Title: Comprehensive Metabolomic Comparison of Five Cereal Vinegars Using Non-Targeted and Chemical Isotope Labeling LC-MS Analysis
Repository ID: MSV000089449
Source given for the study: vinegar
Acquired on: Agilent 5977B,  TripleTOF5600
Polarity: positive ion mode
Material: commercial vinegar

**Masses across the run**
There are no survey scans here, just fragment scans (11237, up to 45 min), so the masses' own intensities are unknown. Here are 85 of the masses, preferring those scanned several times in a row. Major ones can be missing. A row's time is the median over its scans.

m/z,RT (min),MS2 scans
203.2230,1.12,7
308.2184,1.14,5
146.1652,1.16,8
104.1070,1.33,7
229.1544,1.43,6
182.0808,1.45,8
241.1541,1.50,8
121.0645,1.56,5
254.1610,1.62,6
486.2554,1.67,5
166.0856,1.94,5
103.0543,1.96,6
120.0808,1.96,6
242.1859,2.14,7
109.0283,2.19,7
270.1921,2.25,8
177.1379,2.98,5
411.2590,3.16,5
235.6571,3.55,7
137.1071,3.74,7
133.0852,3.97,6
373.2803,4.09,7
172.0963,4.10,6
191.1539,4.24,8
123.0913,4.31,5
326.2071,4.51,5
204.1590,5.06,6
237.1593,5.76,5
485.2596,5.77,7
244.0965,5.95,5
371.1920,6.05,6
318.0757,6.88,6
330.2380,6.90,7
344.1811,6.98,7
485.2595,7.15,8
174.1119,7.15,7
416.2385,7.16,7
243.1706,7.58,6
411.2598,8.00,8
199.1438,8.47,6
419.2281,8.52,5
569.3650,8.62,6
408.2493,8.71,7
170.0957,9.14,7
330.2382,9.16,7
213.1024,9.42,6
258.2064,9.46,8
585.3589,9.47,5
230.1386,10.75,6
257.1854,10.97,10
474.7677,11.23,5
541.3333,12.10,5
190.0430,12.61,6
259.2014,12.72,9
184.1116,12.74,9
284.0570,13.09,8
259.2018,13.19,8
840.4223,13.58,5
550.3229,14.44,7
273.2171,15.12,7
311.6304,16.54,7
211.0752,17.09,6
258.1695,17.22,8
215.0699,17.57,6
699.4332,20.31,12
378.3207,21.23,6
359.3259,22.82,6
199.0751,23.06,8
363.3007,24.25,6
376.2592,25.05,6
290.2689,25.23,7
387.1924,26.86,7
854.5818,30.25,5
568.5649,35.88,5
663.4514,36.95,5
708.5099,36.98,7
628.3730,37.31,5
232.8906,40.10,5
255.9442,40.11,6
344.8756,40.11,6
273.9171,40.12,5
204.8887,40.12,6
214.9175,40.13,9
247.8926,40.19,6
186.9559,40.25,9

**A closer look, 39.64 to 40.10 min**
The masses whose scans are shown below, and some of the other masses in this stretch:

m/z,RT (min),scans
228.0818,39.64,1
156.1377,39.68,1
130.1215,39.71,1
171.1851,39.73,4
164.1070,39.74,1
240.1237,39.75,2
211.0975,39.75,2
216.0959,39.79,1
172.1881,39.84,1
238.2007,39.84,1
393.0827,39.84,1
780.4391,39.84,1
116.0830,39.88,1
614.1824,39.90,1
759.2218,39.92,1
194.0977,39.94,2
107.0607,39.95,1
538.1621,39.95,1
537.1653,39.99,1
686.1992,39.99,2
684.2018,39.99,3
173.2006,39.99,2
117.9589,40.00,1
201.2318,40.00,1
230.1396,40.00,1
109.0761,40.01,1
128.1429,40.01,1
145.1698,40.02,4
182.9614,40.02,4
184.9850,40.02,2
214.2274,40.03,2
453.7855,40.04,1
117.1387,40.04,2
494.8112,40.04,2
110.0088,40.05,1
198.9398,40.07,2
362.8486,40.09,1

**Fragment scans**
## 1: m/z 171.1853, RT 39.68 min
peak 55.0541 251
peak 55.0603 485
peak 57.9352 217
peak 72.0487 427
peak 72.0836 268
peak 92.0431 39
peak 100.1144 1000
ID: The ion is C10H23N2+. A better scan would help confirm this. Some main peaks are unassigned, so the spectrum may be mixed.

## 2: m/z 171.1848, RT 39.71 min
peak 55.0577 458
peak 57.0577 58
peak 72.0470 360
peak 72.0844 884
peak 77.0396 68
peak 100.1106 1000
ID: The ion is C10H23N2+. A better scan would help confirm this.

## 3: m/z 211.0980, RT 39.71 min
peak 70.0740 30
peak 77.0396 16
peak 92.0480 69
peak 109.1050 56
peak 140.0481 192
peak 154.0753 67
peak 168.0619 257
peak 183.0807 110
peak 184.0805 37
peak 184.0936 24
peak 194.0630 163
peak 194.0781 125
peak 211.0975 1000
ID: Best ion formula, uncertain: C12H11N4+. A better scan would help confirm this.

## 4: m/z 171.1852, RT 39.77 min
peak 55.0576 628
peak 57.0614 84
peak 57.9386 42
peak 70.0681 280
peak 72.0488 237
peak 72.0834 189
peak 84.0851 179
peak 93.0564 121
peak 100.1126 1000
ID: The ion is C10H23N2+. A better scan would help confirm this. Some main peaks are unassigned, so the spectrum may be mixed.

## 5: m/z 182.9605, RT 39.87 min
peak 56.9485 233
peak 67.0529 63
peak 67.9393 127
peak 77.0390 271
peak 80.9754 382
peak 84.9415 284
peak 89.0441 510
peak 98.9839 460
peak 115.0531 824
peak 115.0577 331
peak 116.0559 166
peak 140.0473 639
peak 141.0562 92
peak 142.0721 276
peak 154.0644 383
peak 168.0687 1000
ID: Reads as inorganic or metal-containing ion. A better scan would help confirm this.

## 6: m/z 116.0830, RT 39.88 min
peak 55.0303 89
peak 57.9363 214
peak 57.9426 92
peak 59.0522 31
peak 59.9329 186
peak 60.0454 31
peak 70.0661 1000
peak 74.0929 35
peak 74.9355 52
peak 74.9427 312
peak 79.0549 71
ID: Fragments with one fitting formula: 70.0661 C4H8N+, 55.0303 C2H3N2+. Often a marker: 70.0661 (proline immonium); isomers are possible.

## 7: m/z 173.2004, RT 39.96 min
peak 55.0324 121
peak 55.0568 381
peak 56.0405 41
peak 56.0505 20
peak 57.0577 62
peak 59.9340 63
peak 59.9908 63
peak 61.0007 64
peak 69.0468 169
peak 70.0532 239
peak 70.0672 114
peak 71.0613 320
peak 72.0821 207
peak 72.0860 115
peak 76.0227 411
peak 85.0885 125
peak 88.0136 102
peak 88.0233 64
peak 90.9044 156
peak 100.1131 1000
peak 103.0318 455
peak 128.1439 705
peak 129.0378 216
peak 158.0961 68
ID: Likely formula C10H24N2 ([M+H]+, ion C10H25N2+).

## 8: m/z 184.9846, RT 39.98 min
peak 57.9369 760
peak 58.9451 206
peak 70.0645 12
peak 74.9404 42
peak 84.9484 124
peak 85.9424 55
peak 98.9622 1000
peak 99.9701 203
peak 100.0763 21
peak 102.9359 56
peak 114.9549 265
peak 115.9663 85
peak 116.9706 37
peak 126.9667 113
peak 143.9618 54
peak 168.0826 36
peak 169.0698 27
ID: Reads as inorganic or metal-containing ion.

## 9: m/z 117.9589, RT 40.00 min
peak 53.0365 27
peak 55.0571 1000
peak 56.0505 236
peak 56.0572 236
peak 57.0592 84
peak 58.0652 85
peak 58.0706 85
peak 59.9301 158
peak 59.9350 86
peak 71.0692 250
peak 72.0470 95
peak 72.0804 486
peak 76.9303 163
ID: No annotation.

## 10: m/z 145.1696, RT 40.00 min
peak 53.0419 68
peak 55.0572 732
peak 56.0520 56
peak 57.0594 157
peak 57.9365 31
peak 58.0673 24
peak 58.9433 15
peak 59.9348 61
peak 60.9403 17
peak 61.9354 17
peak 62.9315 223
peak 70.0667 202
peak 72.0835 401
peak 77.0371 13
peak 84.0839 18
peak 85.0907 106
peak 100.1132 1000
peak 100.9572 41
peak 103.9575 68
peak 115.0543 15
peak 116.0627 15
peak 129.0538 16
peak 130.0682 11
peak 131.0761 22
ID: Likely formula C8H20N2 ([M+H]+, ion C8H21N2+). Some main peaks are unassigned, so the spectrum may be mixed.

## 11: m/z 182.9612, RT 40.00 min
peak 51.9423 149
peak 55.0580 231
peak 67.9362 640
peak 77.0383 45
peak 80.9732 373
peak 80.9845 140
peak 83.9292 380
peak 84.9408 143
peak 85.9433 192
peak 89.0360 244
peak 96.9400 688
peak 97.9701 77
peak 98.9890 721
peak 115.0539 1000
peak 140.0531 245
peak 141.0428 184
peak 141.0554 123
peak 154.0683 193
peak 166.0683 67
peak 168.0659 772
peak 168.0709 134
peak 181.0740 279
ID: Reads as inorganic or metal-containing ion. A better scan would help confirm this.

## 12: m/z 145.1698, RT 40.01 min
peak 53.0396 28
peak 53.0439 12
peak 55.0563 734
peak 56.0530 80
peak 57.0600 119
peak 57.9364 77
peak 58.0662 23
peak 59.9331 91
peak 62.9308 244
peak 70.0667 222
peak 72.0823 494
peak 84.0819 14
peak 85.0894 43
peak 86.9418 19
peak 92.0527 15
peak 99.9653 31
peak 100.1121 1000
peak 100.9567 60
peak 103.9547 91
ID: Likely formula C8H20N2 ([M+H]+, ion C8H21N2+).

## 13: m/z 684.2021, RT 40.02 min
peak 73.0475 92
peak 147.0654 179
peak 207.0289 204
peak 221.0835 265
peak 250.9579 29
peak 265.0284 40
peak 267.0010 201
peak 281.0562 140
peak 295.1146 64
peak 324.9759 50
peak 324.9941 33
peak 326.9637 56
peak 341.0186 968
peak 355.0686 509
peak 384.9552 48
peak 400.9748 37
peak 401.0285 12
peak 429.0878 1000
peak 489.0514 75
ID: Reads as siloxane background ion.

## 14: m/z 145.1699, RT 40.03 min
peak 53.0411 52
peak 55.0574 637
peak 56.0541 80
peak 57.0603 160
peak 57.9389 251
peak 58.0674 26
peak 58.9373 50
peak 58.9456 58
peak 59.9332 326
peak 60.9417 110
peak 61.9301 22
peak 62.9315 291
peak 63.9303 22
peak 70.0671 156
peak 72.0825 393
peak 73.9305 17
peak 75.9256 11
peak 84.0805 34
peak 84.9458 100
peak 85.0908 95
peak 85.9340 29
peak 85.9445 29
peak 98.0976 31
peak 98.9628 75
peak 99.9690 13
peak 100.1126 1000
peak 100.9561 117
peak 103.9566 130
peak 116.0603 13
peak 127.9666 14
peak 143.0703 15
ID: Likely formula C8H20N2 ([M+H]+, ion C8H21N2+). Some main peaks are unassigned, so the spectrum may be mixed.

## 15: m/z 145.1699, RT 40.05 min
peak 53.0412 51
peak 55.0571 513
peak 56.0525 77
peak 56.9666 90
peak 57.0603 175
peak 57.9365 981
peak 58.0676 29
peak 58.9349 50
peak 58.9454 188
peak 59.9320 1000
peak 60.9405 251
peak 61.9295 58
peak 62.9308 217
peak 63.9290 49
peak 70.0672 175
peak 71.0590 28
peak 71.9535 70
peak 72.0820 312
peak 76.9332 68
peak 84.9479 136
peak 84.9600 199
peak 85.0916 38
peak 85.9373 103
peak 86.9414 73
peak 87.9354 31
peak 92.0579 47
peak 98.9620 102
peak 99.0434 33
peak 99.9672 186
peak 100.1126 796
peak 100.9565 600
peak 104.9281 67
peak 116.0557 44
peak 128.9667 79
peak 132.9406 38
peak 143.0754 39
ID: Likely formula C8H20N2 ([M+H]+, ion C8H21N2+). Some main peaks are unassigned, so the spectrum may be mixed.

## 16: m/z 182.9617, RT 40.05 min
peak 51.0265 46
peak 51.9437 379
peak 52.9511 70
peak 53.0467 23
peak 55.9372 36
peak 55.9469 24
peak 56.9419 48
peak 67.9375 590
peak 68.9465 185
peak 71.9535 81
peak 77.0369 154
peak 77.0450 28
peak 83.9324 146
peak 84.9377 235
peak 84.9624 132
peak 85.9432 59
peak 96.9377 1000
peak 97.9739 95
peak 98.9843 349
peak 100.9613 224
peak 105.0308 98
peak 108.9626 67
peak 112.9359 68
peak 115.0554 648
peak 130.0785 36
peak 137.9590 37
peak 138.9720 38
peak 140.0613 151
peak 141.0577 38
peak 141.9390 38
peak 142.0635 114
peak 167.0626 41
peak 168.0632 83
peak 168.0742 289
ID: Reads as inorganic or metal-containing ion.

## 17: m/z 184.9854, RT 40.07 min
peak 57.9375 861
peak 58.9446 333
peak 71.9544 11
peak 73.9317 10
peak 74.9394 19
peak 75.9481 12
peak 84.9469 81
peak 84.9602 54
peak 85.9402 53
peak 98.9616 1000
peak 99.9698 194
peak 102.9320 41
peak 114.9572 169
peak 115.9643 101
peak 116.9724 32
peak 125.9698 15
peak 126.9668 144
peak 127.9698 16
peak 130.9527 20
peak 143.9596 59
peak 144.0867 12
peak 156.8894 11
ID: Reads as inorganic or metal-containing ion.

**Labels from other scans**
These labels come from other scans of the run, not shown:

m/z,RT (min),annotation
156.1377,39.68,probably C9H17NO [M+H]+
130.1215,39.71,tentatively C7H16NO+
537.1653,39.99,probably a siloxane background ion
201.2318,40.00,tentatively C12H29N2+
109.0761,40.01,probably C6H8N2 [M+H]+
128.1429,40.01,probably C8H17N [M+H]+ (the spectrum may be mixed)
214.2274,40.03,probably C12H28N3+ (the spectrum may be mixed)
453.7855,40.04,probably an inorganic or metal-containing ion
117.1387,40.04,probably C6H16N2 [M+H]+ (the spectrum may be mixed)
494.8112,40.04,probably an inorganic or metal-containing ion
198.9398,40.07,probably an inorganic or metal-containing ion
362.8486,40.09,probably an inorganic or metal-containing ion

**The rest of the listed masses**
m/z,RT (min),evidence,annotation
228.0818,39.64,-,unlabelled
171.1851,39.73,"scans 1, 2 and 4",probably C10H23N2+ (the spectrum may be mixed)
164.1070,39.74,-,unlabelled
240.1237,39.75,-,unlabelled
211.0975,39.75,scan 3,tentatively C12H11N4+
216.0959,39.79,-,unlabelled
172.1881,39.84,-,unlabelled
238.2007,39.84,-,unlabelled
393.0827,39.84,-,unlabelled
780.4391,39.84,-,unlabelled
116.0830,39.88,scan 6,unlabelled
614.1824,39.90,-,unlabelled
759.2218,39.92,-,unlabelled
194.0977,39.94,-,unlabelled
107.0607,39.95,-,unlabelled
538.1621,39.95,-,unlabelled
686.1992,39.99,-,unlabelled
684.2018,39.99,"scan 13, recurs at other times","probably a siloxane background ion (perhaps background, or a peak's tail)"
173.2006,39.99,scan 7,probably C10H24N2 [M+H]+
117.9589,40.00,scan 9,unlabelled
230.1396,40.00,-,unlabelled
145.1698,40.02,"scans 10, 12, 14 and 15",probably C8H20N2 [M+H]+ (the spectrum may be mixed)
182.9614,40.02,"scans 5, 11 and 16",probably an inorganic or metal-containing ion
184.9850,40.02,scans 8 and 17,probably an inorganic or metal-containing ion
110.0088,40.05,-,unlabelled